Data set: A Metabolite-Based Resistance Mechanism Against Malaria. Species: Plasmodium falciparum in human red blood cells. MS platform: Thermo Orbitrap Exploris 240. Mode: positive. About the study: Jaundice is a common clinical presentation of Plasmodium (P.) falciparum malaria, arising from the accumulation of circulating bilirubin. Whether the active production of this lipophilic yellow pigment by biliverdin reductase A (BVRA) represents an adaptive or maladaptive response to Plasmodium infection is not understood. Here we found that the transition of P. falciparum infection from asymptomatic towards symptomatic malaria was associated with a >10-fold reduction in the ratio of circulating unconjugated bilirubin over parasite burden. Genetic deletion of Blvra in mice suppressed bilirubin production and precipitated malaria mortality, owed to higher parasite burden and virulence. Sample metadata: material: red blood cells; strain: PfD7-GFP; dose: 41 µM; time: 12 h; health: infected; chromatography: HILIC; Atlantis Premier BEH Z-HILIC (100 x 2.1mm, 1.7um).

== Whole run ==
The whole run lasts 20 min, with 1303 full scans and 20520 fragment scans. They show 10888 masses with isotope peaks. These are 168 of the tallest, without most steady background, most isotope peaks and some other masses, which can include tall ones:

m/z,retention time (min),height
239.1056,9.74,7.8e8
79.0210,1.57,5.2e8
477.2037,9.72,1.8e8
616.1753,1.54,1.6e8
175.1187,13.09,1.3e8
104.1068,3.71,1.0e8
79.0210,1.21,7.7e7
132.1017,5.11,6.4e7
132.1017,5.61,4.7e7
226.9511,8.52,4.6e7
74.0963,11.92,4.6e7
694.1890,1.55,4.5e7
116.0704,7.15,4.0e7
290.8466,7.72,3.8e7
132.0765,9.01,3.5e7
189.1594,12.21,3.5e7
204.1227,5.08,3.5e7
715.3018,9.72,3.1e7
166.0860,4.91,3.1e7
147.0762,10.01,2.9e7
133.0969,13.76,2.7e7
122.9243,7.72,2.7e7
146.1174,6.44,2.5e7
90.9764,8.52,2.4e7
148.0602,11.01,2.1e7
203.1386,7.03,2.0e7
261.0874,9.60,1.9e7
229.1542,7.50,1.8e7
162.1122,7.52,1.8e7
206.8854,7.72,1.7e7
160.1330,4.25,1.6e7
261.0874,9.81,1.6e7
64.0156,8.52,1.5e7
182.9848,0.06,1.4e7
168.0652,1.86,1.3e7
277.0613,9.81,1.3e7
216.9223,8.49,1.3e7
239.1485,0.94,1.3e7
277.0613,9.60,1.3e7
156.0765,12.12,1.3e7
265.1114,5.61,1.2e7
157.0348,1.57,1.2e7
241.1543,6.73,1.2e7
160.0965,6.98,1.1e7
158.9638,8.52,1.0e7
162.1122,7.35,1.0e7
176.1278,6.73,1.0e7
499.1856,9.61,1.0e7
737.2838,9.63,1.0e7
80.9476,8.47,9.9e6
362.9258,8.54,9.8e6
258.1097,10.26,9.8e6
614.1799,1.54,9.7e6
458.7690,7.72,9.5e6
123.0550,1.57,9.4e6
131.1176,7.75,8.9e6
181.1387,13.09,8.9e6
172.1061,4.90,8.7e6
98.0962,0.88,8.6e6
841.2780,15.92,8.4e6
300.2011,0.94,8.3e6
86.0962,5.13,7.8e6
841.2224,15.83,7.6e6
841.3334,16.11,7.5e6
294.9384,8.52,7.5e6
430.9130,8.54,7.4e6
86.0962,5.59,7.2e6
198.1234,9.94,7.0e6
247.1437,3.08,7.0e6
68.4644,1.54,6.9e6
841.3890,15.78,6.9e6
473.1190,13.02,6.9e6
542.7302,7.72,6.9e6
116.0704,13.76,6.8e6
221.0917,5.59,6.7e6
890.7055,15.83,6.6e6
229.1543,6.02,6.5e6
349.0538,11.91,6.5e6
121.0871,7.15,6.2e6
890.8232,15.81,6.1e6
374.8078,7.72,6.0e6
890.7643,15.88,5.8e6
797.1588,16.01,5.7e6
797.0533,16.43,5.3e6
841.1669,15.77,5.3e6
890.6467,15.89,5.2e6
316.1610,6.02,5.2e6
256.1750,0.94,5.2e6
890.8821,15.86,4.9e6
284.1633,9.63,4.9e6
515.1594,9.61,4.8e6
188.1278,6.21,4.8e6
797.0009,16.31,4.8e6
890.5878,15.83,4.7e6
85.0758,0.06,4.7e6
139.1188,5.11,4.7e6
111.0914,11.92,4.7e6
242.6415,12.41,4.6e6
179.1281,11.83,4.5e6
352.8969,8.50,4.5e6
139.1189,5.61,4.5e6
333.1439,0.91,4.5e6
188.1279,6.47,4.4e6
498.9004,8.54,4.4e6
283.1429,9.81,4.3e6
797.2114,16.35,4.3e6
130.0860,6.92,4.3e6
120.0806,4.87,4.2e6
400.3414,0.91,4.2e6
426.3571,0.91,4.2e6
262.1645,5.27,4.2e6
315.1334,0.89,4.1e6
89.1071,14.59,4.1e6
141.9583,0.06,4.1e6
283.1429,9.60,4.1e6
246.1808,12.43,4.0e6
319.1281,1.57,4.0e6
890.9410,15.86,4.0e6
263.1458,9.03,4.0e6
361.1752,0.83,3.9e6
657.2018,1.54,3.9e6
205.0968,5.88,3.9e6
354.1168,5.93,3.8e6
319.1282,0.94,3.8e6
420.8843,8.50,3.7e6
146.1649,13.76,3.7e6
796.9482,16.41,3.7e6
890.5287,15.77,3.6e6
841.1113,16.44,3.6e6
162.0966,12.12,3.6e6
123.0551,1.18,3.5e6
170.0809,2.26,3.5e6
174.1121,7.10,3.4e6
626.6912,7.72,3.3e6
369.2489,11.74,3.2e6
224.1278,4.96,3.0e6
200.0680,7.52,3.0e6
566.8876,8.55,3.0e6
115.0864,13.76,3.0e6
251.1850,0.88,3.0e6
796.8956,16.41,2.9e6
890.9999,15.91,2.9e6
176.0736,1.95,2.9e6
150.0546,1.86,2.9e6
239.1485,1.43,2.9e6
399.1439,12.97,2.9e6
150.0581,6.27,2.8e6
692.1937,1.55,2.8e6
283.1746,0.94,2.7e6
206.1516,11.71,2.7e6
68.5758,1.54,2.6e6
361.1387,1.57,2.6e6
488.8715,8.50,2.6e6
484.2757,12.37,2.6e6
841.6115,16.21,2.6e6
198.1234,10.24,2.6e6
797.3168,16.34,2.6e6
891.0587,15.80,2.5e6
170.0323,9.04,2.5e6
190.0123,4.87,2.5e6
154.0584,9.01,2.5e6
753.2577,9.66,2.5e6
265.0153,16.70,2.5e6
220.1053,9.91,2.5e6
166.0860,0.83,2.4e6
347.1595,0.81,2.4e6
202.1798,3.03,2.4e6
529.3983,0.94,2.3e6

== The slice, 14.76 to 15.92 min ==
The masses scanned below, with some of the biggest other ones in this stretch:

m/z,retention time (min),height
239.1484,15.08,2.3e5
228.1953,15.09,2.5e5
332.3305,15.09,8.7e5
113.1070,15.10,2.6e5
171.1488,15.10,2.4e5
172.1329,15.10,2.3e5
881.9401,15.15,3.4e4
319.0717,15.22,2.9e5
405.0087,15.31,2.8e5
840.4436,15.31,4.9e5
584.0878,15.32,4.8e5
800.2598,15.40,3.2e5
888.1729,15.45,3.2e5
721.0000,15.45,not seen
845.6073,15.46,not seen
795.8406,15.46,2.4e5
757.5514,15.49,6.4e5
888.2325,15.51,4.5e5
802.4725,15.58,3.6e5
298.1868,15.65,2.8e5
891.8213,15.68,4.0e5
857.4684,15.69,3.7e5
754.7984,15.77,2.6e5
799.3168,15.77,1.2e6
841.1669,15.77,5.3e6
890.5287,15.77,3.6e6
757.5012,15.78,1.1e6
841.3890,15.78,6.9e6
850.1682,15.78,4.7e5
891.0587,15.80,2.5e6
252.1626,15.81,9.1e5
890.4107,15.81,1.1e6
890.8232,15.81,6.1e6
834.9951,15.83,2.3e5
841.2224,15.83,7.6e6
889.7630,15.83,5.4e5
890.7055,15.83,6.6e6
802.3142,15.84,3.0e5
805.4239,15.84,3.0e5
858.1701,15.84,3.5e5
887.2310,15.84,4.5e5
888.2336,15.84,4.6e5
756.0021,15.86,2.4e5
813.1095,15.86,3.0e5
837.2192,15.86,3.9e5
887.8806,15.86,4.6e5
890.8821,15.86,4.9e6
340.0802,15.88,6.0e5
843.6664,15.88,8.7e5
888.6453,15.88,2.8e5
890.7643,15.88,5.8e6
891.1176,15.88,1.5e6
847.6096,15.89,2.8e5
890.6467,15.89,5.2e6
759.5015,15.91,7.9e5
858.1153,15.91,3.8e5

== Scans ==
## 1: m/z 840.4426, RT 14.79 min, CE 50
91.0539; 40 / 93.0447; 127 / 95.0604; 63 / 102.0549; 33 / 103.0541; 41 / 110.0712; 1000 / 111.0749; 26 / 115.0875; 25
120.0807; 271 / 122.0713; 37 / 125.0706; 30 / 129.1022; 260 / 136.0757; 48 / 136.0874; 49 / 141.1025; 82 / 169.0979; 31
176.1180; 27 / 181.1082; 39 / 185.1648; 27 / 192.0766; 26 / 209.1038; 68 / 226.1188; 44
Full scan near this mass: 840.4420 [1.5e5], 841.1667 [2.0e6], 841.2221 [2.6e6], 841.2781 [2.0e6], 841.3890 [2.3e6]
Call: Small ions: 141.1025 C7H13N2O+, 129.1022 C6H13N2O+, 120.0807 C8H10N+, 110.0712 C5H8N3+, 95.0604 C5H7N2+, 93.0447 C5H5N2+. Possible markers: 120.0807 (phenylalanine immonium), 110.0712 (histidine immonium). No formula scored well. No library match. The spectrum may be mixed.

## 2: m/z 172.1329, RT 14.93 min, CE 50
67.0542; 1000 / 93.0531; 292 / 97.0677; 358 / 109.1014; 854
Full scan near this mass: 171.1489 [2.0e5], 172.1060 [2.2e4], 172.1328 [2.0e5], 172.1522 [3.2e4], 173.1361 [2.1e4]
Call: The ion is C9H18NO2+.
Annotated peaks:
  109.1014 C8H13+
  67.0542 C5H7+

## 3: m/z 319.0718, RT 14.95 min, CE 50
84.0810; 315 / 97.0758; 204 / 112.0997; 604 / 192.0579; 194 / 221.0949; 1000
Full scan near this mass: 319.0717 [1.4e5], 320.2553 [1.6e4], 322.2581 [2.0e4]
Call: C8H20N2O7PS+; most likely C8H19N2O7PS as [M+H]+. No structure assigned. Class: Organic phosphoric acids and derivatives.
Annotated peaks:
  221.0949 C8H17N2O3S+
  97.0758 C5H9N2+
  84.0810 C5H10N+
Ranked candidates for C8H19N2O7PS [M+H]+:
  O=P(O)(O)OCCN1CCN(CCS(=O)(=O)O)CC1 (in silico), p=24%
  not listed, p=76%

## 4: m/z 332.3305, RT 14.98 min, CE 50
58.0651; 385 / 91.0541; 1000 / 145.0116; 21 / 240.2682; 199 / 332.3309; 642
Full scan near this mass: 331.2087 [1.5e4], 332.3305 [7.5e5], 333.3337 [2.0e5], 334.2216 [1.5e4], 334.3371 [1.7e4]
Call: [M]+ of C23H42N: Benzyl-dimethyl-tetradecylammonium, CCCCCCCCCCCCCC[N+](C)(C)Cc1ccccc1, or an isomer much like it. Class: Benzene and substituted derivatives.
Annotated peaks:
  332.3309 C23H42N+ (precursor)
  240.2682 C16H34N+
  91.0541 C7H7+
  58.0651 C3H8N+

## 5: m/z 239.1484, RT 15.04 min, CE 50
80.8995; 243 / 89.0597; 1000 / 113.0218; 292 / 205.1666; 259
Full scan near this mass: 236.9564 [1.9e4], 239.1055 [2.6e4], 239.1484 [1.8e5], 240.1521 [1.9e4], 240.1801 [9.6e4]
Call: The ion is C10H23O6+.
Annotated peaks:
  89.0597 C4H9O2+
Ranked candidates for C10H22O6 [M+H]+:
  pentaethylene glycol, OCCOCCOCCOCCOCCO, p=48%
  not listed, p=52%

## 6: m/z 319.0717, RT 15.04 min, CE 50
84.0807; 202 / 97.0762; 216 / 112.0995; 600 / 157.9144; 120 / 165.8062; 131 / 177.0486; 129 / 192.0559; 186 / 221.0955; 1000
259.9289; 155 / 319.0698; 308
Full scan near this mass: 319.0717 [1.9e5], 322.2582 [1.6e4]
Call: C8H20N2O7PS+; most likely C8H19N2O7PS as [M+H]+. No structure assigned. Class: Organic phosphoric acids and derivatives.
Annotated peaks:
  319.0698 C8H20N2O7PS+ (precursor)
  221.0955 C8H17N2O3S+
  97.0762 C5H9N2+
  84.0807 C5H10N+
Ranked candidates for C8H19N2O7PS [M+H]+:
  O=P(O)(O)OCCN1CCN(CCS(=O)(=O)O)CC1 (in silico), p=24%
  not listed, p=76%

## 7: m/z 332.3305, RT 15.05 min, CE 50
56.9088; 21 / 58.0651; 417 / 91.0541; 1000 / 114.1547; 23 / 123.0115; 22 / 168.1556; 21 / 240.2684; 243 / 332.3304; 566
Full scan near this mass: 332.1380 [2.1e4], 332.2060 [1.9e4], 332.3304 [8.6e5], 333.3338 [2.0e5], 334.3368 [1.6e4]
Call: The ion is C23H42N+. Class: Benzene and substituted derivatives.
Annotated peaks:
  332.3304 C23H42N+ (precursor)
  240.2684 C16H34N+
  91.0541 C7H7+
  58.0651 C3H8N+

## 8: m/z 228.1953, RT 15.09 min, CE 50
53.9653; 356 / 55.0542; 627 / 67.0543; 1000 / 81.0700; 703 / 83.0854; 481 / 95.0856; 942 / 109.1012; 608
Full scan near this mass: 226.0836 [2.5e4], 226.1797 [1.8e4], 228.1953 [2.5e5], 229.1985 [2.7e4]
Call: The ion is C13H26NO2+.
Annotated peaks:
  109.1012 C8H13+
  95.0856 C7H11+
  83.0854 C6H11+
  81.0700 C6H9+
  67.0543 C5H7+
  55.0542 C4H7+

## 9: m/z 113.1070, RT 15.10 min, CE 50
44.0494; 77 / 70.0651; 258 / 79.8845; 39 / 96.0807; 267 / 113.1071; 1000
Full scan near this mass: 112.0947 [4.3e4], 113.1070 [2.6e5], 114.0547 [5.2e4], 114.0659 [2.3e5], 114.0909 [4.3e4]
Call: The ion is C6H13N2+.
Annotated peaks:
  113.1071 C6H13N2+ (precursor)
  96.0807 C6H10N+
  70.0651 C4H8N+
  44.0494 C2H6N+
Ranked candidates for C6H12N2 [M+H]+:
  2,4,5-trimethyl-2,3-dihydro-1H-imidazole, CC1=C(C)NC(C)N1, p=6%
  5,6-dimethyl-1,2,3,6-tetrahydropyrazine, CC1=NCCNC1C, p=6%
  1,2,3,6,7,8-hexahydro-1,4-diazocine, C1=NCCNCCC1, p=6%
  1-[(2R)-pyrrolidin-2-yl]ethanimine, CC(=N)C1CCCN1, p=3%
  not listed, p=79%

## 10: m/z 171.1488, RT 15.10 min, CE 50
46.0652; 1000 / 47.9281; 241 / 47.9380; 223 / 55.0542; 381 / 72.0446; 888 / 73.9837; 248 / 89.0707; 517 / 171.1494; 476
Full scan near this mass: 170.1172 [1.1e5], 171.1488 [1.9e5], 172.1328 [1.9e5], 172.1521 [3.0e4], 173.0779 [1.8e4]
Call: C9H19N2O+; most likely C9H18N2O as [M+H]+. No structure assigned. Class: Organic carbonic acids and derivatives.
Annotated peaks:
  171.1494 C9H19N2O+ (precursor)
  89.0707 C3H9N2O+
  72.0446 C3H6NO+
  55.0542 C4H7+
  46.0652 C2H8N+
Ranked candidates for C9H18N2O [M+H]+:
  3-Cyclohexyl-1,1-dimethylurea, CN(C)C(=O)NC1CCCCC1, p=30%
  not listed, p=70%

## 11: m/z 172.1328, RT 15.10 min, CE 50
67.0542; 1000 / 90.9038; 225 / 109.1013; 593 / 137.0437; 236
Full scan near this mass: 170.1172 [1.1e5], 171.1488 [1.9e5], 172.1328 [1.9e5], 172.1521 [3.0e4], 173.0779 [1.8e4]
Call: The ion is C9H18NO2+.
Annotated peaks:
  109.1013 C8H13+
  67.0542 C5H7+

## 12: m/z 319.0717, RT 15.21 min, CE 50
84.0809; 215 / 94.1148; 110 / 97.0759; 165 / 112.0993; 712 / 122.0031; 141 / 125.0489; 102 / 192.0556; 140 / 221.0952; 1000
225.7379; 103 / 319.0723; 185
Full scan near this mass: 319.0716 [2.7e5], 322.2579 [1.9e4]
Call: C8H20N2O7PS+; most likely C8H19N2O7PS as [M+H]+. No structure assigned. Class: Organic phosphoric acids and derivatives.
Annotated peaks:
  319.0723 C8H20N2O7PS+ (precursor)
  221.0952 C8H17N2O3S+
  97.0759 C5H9N2+
  84.0809 C5H10N+
Ranked candidates for C8H19N2O7PS [M+H]+:
  O=P(O)(O)OCCN1CCN(CCS(=O)(=O)O)CC1 (in silico), p=24%
  not listed, p=76%

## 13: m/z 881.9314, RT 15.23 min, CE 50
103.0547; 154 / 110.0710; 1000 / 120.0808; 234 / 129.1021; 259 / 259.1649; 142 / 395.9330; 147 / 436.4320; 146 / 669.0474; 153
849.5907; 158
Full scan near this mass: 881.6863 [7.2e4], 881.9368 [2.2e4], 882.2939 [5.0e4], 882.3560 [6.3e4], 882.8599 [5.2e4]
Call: Small ions: 129.1021 C6H13N2O+, 120.0808 C8H10N+, 110.0710 C5H8N3+. Possible markers: 120.0808 (phenylalanine immonium), 110.0710 (histidine immonium). No formula scored well. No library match. The spectrum may be mixed.

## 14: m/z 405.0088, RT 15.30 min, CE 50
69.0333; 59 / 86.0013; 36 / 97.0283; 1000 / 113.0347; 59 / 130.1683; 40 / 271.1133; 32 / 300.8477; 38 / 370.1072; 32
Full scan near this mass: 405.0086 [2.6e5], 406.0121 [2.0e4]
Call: [M+H]+ of C9H14N2O12P2: Uridine 5'-diphosphate, O=c1ccn(C2OC(COP(=O)(O)OP(=O)(O)O)C(O)C2O)c(=O)[nH]1, or an isomer much like it. Class: Pyrimidine nucleotides.
Annotated peaks:
  113.0347 C4H5N2O2+
  97.0283 C5H5O2+
  69.0333 C4H5O+

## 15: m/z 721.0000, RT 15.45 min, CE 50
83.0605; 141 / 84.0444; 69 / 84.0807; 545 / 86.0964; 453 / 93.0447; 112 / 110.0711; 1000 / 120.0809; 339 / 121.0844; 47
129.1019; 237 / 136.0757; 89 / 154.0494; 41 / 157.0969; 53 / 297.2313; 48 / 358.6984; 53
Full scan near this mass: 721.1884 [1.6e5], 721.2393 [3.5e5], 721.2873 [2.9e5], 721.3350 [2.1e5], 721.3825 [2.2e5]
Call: Small ions: 157.0969 C7H13N2O2+, 136.0757 C8H10NO+, 129.1019 C6H13N2O+, 120.0809 C8H10N+, 110.0711 C5H8N3+, 93.0447 C5H5N2+, 86.0964 C5H12N+, 84.0807 C5H10N+, 84.0444 C4H6NO+, 83.0605 C4H7N2+. Possible markers: 120.0809 (phenylalanine immonium), 110.0711 (histidine immonium), 86.0964 (leucine or isoleucine immonium). No formula scored well. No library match.

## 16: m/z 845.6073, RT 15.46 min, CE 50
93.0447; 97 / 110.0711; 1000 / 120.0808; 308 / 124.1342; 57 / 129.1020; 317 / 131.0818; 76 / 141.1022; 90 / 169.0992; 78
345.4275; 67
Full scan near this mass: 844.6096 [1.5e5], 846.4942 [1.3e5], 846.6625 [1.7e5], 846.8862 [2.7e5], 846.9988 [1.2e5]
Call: Small ions: 141.1022 C7H13N2O+, 131.0818 C5H11N2O2+, 129.1020 C6H13N2O+, 120.0808 C8H10N+, 110.0711 C5H8N3+, 93.0447 C5H5N2+. Possible markers: 120.0808 (phenylalanine immonium), 110.0711 (histidine immonium). No formula scored well. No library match.

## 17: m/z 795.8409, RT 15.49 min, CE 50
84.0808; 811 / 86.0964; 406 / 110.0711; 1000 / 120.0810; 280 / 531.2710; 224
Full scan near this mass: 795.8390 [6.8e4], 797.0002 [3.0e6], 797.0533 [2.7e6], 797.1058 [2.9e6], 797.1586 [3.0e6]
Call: Small ions: 120.0810 C8H10N+, 110.0711 C5H8N3+, 86.0964 C5H12N+, 84.0808 C5H10N+. Possible markers: 120.0810 (phenylalanine immonium), 110.0711 (histidine immonium), 86.0964 (leucine or isoleucine immonium). No formula scored well. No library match. The spectrum may be mixed.

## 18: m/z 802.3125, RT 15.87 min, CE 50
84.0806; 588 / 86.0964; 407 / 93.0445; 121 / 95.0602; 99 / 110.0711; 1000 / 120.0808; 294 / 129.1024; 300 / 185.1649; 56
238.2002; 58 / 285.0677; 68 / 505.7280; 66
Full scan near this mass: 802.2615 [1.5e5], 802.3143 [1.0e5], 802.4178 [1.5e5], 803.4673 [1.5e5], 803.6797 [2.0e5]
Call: Small ions: 129.1024 C6H13N2O+, 120.0808 C8H10N+, 110.0711 C5H8N3+, 95.0602 C5H7N2+, 93.0445 C5H5N2+, 86.0964 C5H12N+, 84.0806 C5H10N+. Possible markers: 120.0808 (phenylalanine immonium), 110.0711 (histidine immonium), 86.0964 (leucine or isoleucine immonium). No formula scored well. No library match. The spectrum may be mixed.

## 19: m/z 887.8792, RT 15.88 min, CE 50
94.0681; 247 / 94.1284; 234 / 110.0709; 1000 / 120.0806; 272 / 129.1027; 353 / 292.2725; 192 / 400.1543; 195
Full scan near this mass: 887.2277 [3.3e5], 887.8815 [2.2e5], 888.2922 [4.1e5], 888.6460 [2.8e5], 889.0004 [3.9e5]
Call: Small ions: 120.0806 C8H10N+, 110.0709 C5H8N3+. Possible markers: 120.0806 (phenylalanine immonium), 110.0709 (histidine immonium). No formula scored well. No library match. The spectrum may be mixed.

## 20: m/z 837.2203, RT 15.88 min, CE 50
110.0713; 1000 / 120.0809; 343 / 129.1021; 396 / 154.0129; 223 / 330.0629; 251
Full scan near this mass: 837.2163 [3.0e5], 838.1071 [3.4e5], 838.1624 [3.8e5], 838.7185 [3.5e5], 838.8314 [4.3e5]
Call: Small ions: 154.0129 C6H4NO4+, 129.1021 C6H13N2O+, 120.0809 C8H10N+, 110.0713 C5H8N3+. Possible markers: 120.0809 (phenylalanine immonium), 110.0713 (histidine immonium). No formula scored well. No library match. The spectrum may be mixed.

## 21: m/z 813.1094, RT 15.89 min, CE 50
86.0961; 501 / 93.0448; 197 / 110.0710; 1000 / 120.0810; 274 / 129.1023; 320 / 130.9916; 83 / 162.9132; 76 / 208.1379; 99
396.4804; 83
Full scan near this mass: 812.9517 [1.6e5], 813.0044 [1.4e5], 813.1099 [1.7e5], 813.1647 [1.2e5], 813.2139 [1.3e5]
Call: Small ions: 129.1023 C6H13N2O+, 120.0810 C8H10N+, 110.0710 C5H8N3+, 93.0448 C5H5N2+, 86.0961 C5H12N+. Possible markers: 120.0810 (phenylalanine immonium), 110.0710 (histidine immonium), 86.0961 (leucine or isoleucine immonium). No formula scored well. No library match. The spectrum may be mixed.

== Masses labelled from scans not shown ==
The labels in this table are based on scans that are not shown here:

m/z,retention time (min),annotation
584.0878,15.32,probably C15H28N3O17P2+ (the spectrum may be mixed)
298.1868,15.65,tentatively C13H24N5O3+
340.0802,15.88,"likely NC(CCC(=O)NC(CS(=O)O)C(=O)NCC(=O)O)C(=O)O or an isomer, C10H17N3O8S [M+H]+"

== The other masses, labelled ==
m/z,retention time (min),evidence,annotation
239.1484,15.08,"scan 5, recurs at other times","C10H23O6+ (perhaps background, or a peak's tail)"
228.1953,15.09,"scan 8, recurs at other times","C13H26NO2+ (perhaps background, or a peak's tail)"
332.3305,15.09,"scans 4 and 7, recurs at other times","Benzyl-dimethyl-tetradecylammonium or an isomer, C23H42N [M]+, usually a lab contaminant (perhaps background, or a peak's tail)"
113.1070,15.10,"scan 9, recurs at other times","C6H13N2+ (perhaps background, or a peak's tail)"
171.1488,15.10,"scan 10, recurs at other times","probably C9H18N2O [M+H]+ (perhaps background, or a peak's tail)"
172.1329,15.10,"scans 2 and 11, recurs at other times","C9H18NO2+ (perhaps background, or a peak's tail)"
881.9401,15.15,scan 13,unlabelled
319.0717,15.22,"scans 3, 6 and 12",probably C8H19N2O7PS [M+H]+
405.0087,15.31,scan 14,"Uridine 5'-diphosphate or an isomer, C9H14N2O12P2 [M+H]+"
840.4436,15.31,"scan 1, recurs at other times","unlabelled (perhaps background, or a peak's tail)"
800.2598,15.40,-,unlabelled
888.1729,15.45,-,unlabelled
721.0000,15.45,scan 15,unlabelled
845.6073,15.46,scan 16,unlabelled
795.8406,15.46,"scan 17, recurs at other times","unlabelled (perhaps background, or a peak's tail)"
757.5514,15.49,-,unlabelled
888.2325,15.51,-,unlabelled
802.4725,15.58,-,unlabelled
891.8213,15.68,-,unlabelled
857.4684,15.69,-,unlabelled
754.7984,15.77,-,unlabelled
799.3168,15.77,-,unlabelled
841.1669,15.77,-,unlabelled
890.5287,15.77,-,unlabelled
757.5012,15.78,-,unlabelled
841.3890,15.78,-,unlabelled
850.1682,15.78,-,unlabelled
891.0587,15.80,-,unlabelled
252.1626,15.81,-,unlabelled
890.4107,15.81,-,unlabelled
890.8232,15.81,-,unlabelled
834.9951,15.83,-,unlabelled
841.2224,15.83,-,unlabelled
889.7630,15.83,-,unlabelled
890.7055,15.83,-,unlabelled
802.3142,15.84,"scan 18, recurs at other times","unlabelled (perhaps background, or a peak's tail)"
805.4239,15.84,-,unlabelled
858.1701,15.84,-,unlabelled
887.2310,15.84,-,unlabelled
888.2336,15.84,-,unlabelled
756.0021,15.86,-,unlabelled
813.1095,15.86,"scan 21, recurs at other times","unlabelled (perhaps background, or a peak's tail)"
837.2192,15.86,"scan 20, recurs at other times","unlabelled (perhaps background, or a peak's tail)"
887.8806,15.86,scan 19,unlabelled
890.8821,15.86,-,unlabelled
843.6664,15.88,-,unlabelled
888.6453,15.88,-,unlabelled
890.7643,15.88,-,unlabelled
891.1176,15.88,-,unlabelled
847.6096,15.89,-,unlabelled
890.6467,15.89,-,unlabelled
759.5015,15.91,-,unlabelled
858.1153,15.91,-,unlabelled